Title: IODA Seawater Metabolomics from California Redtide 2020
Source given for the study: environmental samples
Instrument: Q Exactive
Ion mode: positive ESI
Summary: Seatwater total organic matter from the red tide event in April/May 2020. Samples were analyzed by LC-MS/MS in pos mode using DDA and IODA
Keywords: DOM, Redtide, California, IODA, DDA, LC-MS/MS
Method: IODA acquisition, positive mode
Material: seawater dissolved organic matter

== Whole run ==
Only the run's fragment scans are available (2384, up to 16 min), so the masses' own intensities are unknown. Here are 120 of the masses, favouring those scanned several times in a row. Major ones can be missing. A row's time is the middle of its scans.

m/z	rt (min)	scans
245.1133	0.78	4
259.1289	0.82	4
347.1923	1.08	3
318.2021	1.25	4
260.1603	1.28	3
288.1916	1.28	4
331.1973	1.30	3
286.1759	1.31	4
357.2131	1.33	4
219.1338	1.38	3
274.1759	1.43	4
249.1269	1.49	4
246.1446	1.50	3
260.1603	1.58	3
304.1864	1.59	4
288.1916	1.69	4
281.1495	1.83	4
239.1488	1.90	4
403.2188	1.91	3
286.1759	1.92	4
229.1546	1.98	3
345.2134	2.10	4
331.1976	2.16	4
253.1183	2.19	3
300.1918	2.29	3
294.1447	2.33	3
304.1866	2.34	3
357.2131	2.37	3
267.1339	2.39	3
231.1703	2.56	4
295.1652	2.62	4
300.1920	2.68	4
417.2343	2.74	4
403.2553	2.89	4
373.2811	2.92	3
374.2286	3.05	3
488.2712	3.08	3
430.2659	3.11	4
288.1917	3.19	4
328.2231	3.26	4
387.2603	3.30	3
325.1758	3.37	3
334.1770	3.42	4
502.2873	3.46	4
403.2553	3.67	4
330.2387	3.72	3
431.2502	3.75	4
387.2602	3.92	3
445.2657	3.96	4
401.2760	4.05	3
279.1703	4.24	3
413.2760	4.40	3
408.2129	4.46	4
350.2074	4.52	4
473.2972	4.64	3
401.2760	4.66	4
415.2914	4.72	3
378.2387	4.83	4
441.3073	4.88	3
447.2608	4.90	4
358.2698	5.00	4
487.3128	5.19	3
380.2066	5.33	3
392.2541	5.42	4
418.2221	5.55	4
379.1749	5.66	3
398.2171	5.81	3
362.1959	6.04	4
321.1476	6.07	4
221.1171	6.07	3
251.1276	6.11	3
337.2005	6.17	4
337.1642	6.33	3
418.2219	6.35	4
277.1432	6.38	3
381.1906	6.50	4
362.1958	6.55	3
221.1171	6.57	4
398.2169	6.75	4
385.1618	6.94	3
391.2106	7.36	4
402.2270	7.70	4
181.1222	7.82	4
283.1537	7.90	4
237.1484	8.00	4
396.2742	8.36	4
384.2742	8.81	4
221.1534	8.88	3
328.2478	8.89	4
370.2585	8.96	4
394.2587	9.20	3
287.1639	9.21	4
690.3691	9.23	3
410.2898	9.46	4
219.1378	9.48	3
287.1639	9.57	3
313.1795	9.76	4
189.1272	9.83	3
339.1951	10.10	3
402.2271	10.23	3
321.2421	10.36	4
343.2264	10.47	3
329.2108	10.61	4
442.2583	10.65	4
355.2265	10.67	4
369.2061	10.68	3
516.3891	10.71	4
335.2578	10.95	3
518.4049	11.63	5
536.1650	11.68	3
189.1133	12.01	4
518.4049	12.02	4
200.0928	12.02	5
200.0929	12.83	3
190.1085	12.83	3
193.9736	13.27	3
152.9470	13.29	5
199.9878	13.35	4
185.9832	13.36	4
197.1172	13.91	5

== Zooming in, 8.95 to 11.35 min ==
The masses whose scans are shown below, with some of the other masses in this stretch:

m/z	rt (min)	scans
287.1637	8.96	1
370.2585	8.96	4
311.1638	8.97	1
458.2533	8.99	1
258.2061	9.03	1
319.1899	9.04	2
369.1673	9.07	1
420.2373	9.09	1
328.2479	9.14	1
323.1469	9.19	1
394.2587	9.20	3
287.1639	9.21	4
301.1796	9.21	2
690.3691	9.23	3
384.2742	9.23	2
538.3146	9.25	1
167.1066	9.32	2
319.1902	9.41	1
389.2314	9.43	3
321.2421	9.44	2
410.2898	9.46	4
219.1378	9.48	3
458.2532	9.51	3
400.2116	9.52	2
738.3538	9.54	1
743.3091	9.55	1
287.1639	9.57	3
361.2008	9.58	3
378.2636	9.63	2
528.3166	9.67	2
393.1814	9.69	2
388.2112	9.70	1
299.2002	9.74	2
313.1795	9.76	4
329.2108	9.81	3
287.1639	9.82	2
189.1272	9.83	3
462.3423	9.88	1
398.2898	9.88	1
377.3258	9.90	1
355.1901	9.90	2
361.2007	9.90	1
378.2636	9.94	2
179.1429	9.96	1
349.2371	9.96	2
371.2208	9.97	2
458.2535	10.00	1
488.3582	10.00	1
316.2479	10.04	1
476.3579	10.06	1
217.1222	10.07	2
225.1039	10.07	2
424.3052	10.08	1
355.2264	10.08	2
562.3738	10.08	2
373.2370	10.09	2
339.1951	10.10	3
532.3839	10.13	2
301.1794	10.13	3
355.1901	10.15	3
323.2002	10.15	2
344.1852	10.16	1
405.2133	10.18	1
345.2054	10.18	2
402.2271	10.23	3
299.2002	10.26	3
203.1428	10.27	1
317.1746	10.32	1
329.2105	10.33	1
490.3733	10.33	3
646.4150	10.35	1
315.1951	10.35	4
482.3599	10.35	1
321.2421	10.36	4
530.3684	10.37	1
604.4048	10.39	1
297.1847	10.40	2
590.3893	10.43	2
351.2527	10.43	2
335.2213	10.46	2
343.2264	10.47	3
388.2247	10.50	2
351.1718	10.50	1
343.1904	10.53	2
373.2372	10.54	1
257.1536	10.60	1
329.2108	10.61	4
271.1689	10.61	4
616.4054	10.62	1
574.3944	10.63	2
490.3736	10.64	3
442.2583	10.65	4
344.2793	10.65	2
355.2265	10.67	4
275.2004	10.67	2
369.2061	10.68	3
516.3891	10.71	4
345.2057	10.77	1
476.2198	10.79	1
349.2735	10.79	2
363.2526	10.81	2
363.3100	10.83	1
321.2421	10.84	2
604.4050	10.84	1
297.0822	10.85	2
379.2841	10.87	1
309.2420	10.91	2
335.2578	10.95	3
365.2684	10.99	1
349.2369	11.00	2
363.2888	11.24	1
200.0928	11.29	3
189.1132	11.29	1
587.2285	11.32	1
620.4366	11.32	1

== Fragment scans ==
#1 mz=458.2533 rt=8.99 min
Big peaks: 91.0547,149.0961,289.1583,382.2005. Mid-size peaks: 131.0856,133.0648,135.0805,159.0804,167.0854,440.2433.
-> Ion formula C26H36NO6+; adduct and structure open.

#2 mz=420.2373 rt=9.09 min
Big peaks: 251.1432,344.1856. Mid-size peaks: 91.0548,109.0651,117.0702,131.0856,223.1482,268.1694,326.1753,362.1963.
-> Ion C23H34NO6+, likely [M+H]+ of C23H33NO6; structure open.

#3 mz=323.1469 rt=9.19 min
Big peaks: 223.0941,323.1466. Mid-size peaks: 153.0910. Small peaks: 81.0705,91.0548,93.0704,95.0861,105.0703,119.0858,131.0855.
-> Small ions: 119.0858 C9H11+, 105.0703 C8H9+, 95.0861 C7H11+, 93.0704 C7H9+, 81.0705 C6H9+.

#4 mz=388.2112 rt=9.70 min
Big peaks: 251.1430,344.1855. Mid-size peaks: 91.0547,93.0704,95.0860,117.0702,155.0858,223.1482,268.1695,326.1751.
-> Ion C22H30NO5+, likely [M+H]+ of C22H29NO5; structure open.

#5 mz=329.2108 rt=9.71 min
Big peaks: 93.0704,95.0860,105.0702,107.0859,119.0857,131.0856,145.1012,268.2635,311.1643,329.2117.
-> Ion formula C21H29O3+; adduct and structure open.

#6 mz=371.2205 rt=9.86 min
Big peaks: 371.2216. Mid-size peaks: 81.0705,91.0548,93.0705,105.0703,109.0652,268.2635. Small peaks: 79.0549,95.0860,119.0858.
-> Ion C23H31O4+, likely [M+H]+ of C23H30O4; structure open.

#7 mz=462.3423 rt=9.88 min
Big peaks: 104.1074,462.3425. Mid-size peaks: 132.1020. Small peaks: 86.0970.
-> Tentatively LDGCC 14:0, CCCCCCCCCCCCCC(=O)OCC(O)COC(OCC[N+](C)(C)C)C(=O)[O-] or a related isomer (C24H47NO7, [M+H]+).

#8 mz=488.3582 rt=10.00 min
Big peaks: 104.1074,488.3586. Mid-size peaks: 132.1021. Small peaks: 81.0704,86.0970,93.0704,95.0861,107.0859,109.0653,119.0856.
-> Likely CCCCCCC=CCCCCCCCC(=O)OCC(O)COC(OCC[N+](C)(C)C)C(=O)[O-] or a close isomer (C26H49NO7, [M+H]+).

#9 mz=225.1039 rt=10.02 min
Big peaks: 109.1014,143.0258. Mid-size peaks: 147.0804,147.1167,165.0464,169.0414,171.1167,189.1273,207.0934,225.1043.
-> Ion C13H18ClO+, likely [M+H]+ of C13H17ClO; structure open.

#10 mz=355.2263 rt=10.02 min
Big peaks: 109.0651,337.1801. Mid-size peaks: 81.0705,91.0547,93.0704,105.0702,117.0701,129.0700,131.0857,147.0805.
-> Ion formula C23H31O3+; adduct and structure open.

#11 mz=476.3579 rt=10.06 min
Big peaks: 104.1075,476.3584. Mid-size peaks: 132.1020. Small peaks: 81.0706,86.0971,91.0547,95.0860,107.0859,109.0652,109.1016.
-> Ion formula probably C25H50NO7+.
Ranked candidates for C25H49NO7 [M+H]+:
- CCCCCCCCCCCCCCC(=O)OCC(O)COC(OCC[N+](C)(C)C)C(=O)[O-]: 27%
- none of these: 73%

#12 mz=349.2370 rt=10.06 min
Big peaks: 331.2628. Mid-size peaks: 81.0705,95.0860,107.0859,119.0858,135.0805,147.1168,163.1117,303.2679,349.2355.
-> Ion formula C21H33O4+; adduct and structure open.

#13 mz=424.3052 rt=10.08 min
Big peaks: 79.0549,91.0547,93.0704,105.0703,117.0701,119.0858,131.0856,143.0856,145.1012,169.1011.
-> Ion C24H42NO5+, likely [M+NH4]+ of C24H38O5; structure open.

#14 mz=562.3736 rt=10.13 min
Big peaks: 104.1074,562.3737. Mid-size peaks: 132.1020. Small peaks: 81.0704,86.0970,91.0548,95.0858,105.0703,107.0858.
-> Tentatively LDGCC 22:6, CCC=CCC=CCC=CCC=CCC=CCC=CCCC(=O)OCC(O)COC(OCC[N+](C)(C)C)C(=O)[O-] or a related isomer (C32H51NO7, [M+H]+).

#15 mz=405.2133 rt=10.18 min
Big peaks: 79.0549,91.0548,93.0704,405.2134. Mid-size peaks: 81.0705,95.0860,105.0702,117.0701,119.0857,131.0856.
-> Ion C19H33O9+; neutral C19H32O9, RDBE 4; structure open.

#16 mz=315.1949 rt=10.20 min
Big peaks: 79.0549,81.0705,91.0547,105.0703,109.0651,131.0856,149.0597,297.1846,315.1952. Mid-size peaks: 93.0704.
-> Ion formula C20H27O3+; adduct and structure open.

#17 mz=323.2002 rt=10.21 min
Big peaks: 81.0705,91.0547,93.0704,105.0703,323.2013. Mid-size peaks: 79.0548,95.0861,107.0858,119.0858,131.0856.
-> Ion formula C22H27O2+; adduct and structure open.

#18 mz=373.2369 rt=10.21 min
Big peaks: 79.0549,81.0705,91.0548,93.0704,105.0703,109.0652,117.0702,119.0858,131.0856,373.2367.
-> Tentatively Prorenoate, CC12CCC(=O)C=C1C1CC1C1C2CCC2(C)C1CCC2(O)CCC(=O)O or a related isomer (C23H32O4, [M+H]+).
Ranked candidates for C23H32O4 [M+H]+:
- Prorenoate, CC12CCC(=O)C=C1C1CC1C1C2CCC2(C)C1CCC2(O)CCC(=O)O: 16%
- CCC=CCC(O)C=CC=CCC=CC=CC(C=O)CC=CCCOC=O: 6%
- none of these: 78%

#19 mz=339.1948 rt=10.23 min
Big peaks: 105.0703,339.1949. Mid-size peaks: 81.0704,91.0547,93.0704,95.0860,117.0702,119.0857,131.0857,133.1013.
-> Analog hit: Gestoden | C#CC1(O)C=CC2C3CC=C4CC(=O)CCC4C3CCC21CC | [M+H]+ | delta +27.9949 | +CO. So [M+H]+ of C22H26O3. The scaffold is a hypothesis.

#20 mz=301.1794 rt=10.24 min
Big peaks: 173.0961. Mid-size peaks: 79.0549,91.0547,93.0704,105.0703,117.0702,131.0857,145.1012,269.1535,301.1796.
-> Ion formula C19H25O3+; adduct and structure open.

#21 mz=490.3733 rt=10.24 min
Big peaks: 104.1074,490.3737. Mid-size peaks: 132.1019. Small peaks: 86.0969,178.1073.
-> Likely LDGCC 16:0, CCCCCCCCCCCCCCCC(=O)OCC(O)COC(OCC[N+](C)(C)C)C(=O)[O-] or a close isomer (C26H51NO7, [M+H]+).

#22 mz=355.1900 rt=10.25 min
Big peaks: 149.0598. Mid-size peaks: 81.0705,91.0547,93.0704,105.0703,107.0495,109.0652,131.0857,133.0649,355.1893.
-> Ion formula C22H27O4+; adduct and structure open.

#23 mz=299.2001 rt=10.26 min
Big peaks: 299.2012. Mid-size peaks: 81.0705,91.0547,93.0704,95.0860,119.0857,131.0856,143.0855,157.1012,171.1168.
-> Ion formula C20H27O2+; adduct and structure open.

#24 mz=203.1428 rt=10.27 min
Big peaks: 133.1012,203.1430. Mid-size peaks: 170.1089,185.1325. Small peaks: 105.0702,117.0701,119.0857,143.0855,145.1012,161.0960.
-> Ion formula C14H19O+; adduct and structure open.

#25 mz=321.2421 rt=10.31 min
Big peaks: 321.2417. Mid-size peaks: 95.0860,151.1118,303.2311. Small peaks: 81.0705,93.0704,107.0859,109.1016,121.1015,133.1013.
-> Ion C20H33O3+, likely [M+H]+ of C20H32O3; structure open.
Ranked candidates for C20H32O3 [M+H]+:
- 11-(3,4-dimethyl-5-propylfuran-2-yl)undec-10-enoic acid, CCCc1oc(C=CCCCCCCCCC(=O)O)c(C)c1C: 35%
- 6-Oxocativic acid, CC1=CC(=O)C2C(C)(C)CCCC2(C)C1CCC(C)CC(=O)O: 16%
- none of these: 49%

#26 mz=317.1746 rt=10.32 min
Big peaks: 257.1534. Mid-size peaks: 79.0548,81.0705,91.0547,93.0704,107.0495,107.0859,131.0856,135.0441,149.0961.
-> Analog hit: 4-Androsten-11beta-ol-3,17-dione | CC12CC(O)C3C(CCC4=CC(=O)CCC43C)C1CCC2=O | [M+H]+ | delta +13.9793 | +O -H2. Ion C19H25O4+, neutral C19H24O4. The link is tentative.

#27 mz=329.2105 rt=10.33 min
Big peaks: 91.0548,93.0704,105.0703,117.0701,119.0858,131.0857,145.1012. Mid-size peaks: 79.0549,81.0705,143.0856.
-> Ion formula C21H29O3+; adduct and structure open.

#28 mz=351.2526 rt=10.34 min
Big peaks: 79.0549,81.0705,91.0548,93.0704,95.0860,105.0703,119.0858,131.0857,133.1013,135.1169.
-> Ion C21H35O4+, likely [M+H]+ of C21H34O4; structure open.

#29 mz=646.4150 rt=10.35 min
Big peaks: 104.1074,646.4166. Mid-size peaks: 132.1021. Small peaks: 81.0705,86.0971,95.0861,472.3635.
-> Formula candidates: C33H60NO11+ 0.67. Small ions: 132.1021 C6H14NO2+, 104.1074 C5H14NO+, 86.0971 C5H12N+.

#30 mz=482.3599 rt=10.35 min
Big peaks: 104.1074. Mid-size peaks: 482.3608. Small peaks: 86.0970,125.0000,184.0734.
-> Probably LPC O-16:0, C24H52NO6P, as [M+H]+.

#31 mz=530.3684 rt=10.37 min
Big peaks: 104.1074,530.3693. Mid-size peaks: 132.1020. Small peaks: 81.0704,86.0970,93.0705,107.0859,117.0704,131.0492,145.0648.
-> Formula candidates: C28H52NO8+ 0.84. Small ions: 132.1020 C6H14NO2+, 104.1074 C5H14NO+.

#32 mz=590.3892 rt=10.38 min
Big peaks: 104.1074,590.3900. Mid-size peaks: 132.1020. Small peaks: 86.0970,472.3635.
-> Formula candidates: C30H56NO10+ 0.83. Small ions: 132.1020 C6H14NO2+, 104.1074 C5H14NO+, 86.0970 C5H12N+.

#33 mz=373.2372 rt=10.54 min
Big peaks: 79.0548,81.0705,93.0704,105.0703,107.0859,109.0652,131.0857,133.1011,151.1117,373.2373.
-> Ion C23H33O4+, likely [M+H]+ of C23H32O4; structure open.
Ranked candidates for C23H32O4 [M+H]+:
- Prorenoate, CC12CCC(=O)C=C1C1CC1C1C2CCC2(C)C1CCC2(O)CCC(=O)O: 16%
- CCC=CCC(O)C=CC=CCC=CC=CC(C=O)CC=CCCOC=O: 6%
- none of these: 78%

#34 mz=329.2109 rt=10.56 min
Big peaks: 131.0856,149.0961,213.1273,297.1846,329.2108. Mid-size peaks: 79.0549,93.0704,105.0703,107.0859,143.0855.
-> Ion formula C21H29O3+; adduct and structure open.

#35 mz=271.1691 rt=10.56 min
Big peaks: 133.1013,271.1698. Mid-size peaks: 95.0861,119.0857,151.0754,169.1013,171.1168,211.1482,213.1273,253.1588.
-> Ion formula C18H23O2+; adduct and structure open.

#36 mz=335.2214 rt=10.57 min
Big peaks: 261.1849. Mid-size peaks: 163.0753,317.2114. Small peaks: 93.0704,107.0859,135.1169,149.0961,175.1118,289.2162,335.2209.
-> Ion formula C20H31O4+; adduct and structure open.

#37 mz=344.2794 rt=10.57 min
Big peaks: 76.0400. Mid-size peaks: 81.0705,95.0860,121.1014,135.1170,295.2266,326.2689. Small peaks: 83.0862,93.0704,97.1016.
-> Ion formula C19H38NO4+; adduct and structure open. Likely class: Carboxylic acids and derivatives.

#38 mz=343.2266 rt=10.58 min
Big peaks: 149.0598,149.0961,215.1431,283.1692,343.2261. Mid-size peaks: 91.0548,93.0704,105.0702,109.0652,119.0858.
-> Ion formula C22H31O3+; adduct and structure open.

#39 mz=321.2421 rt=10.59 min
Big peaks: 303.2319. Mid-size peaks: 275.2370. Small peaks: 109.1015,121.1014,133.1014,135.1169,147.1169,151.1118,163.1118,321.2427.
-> Ion C20H33O3+, likely [M+H]+ of C20H32O3; structure open.
Ranked candidates for C20H32O3 [M+H]+:
- 12,15-Epoxy-13,14-dimethyloctadeca-12,14,16-trienoic acid, CC=Cc1oc(CCCCCCCCCCC(=O)O)c(C)c1C: 35%
- 6-Oxocativic acid, CC1=CC(=O)C2C(C)(C)CCCC2(C)C1CCC(C)CC(=O)O: 6%
- none of these: 59%

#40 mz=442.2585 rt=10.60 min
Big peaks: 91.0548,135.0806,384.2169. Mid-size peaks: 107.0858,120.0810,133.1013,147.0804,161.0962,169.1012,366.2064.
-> Ion formula probably C26H36NO5+.

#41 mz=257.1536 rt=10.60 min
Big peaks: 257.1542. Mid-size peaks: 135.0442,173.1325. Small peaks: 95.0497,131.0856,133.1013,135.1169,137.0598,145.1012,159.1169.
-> Ion formula probably C17H21O2+.

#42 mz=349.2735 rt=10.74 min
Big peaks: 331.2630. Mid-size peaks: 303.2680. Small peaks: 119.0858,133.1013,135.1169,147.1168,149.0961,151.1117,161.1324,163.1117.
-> Ion formula C22H37O3+; adduct and structure open.
Ranked candidates for C22H36O3 [M+H]+:
- CC=Cc1oc(CCCCCCCCCCCCC(=O)O)c(C)c1C (in silico): 6%
- CCCC=Cc1oc(CCCCCCCCCCC(=O)O)c(C)c1C: 6%
- none of these: 88%

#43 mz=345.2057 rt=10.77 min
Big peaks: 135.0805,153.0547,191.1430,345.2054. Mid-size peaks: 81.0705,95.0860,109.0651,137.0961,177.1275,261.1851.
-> Ion formula C21H29O4+; adduct and structure open.

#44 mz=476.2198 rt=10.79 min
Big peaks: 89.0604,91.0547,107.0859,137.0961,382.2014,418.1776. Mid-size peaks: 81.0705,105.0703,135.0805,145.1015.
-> Formula candidates: C25H35NO6P+ 0.27. Small ions: 137.0961 C9H13O+, 107.0859 C8H11+, 105.0703 C8H9+, 91.0547 C7H7+, 89.0604 C4H9O2+.

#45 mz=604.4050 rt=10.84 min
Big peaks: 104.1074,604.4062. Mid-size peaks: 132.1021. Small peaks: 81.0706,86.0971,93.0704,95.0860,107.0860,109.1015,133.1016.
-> Formula candidates: C31H58NO10+ 0.78. Small ions: 132.1021 C6H14NO2+, 109.1015 C8H13+, 104.1074 C5H14NO+, 95.0860 C7H11+, 81.0706 C6H9+.

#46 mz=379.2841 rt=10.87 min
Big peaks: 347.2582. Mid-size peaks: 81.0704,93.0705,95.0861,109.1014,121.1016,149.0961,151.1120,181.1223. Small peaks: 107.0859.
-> Ion formula C23H39O4+; adduct and structure open.

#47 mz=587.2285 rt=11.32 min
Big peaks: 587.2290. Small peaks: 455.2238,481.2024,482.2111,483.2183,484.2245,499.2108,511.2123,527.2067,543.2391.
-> Ion C35H31N4O5+, likely [M+H]+ of C35H30N4O5; structure open. Likely class: Tetrapyrroles and derivatives.
Ranked candidates for C35H30N4O5 [M+H]+:
- C=CC1=C(C)c2cc3[nH]c(c(C=CC(=O)O)c3C)c3c4nc(cc5[nH]c(cc1n2)c(C)c5C=C)C(C)=C4C(=O)C3C(=O)OC: 44%
- none of these: 56%

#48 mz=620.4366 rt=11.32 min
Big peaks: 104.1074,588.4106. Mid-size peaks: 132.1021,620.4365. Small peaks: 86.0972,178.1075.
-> Formula candidates: C32H62NO10+ 0.80. Precursor loses CH4O to 588.4106. Small ions: 132.1021 C6H14NO2+, 104.1074 C5H14NO+.

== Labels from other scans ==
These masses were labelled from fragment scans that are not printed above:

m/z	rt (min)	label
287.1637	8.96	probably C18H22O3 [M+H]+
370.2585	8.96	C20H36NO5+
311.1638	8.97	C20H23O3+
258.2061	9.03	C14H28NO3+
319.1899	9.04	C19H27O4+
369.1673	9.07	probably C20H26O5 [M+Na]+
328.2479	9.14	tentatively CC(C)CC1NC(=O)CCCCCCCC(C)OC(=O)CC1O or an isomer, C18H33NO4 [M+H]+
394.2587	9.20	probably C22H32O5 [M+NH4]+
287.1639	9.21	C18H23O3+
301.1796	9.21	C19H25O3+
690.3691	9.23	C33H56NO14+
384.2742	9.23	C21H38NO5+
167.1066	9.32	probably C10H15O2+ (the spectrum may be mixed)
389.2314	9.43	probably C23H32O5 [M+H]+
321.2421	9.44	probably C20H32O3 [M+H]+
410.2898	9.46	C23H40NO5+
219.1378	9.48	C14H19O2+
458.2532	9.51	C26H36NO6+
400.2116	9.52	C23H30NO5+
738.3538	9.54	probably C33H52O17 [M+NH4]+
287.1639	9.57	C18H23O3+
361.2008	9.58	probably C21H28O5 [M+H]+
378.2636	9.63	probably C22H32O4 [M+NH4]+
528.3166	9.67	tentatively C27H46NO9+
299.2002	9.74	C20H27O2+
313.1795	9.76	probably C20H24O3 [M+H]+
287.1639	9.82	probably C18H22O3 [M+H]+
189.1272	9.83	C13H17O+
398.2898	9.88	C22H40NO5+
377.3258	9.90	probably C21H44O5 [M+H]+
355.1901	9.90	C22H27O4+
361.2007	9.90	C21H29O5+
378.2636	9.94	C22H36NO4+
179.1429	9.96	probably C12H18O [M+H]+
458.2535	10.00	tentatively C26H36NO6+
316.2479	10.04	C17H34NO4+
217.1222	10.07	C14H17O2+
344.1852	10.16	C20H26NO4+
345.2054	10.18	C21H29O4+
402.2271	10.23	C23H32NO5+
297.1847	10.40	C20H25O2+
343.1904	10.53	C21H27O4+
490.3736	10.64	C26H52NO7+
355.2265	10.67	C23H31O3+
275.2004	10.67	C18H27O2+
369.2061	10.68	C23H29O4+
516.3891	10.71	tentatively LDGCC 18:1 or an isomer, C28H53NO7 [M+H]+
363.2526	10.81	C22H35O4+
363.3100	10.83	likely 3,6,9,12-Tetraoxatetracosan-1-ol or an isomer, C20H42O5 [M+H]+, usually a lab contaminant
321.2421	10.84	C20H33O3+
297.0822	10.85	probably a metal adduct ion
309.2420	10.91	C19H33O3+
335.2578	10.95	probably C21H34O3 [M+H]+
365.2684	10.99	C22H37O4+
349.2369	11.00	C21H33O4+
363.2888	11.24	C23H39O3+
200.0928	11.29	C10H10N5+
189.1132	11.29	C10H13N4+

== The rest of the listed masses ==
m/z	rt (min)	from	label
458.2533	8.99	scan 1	C26H36NO6+
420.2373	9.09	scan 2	probably C23H33NO6 [M+H]+
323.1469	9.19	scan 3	unknown
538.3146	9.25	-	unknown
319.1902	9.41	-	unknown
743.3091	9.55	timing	probably [M+Na]+ of the molecule that gives 738.3538 (C33H52O17)
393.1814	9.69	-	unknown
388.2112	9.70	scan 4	probably C22H29NO5 [M+H]+
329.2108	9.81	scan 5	C21H29O3+
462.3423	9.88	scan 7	tentatively LDGCC 14:0 or an isomer, C24H47NO7 [M+H]+
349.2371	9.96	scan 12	C21H33O4+
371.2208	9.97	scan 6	probably C23H30O4 [M+H]+
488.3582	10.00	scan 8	likely CCCCCCC=CCCCCCCCC(=O)OCC(O)COC(OCC[N+](C)(C)C)C(=O)[O-] or an isomer, C26H49NO7 [M+H]+
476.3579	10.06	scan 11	tentatively C25H50NO7+
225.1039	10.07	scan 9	probably C13H17ClO [M+H]+
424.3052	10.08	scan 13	probably C24H38O5 [M+NH4]+
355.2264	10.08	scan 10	C23H31O3+
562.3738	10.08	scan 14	tentatively LDGCC 22:6 or an isomer, C32H51NO7 [M+H]+
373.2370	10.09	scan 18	tentatively Prorenoate or an isomer, C23H32O4 [M+H]+
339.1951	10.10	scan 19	probably C22H26O3 [M+H]+
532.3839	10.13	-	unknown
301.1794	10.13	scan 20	C19H25O3+
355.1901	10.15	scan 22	C22H27O4+
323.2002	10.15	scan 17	C22H27O2+
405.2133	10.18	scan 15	C19H33O9+
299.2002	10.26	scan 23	C20H27O2+
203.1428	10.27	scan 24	C14H19O+
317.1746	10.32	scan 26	probably C19H24O4 [M+H]+
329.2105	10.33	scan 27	C21H29O3+
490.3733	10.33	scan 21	likely LDGCC 16:0 or an isomer, C26H51NO7 [M+H]+
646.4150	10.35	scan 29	unknown
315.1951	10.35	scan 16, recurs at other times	C20H27O3+ (perhaps background, or a peak's tail)
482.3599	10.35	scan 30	likely LPC O-16:0, C24H52NO6P [M+H]+
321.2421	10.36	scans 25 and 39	probably C20H32O3 [M+H]+
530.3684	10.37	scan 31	unknown
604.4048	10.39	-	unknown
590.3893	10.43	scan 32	unknown
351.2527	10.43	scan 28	probably C21H34O4 [M+H]+
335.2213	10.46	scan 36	C20H31O4+
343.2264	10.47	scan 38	C22H31O3+
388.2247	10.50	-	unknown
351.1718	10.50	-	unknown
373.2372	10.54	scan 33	probably C23H32O4 [M+H]+
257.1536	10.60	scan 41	tentatively C17H21O2+
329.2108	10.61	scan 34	C21H29O3+
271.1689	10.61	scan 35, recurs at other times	C18H23O2+ (perhaps background, or a peak's tail)
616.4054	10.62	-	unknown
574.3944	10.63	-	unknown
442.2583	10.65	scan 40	tentatively C26H36NO5+
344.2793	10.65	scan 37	C19H38NO4+
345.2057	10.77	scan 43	C21H29O4+
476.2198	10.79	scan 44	unknown
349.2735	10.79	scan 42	C22H37O3+
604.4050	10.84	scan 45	unknown
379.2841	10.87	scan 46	C23H39O4+
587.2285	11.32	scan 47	probably C35H30N4O5 [M+H]+
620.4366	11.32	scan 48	unknown

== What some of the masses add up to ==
- At 9.54 min, 2 masses probably come from one molecule, C33H52O17: 738.3538 [M+NH4]+ and 743.3091 [M+Na]+.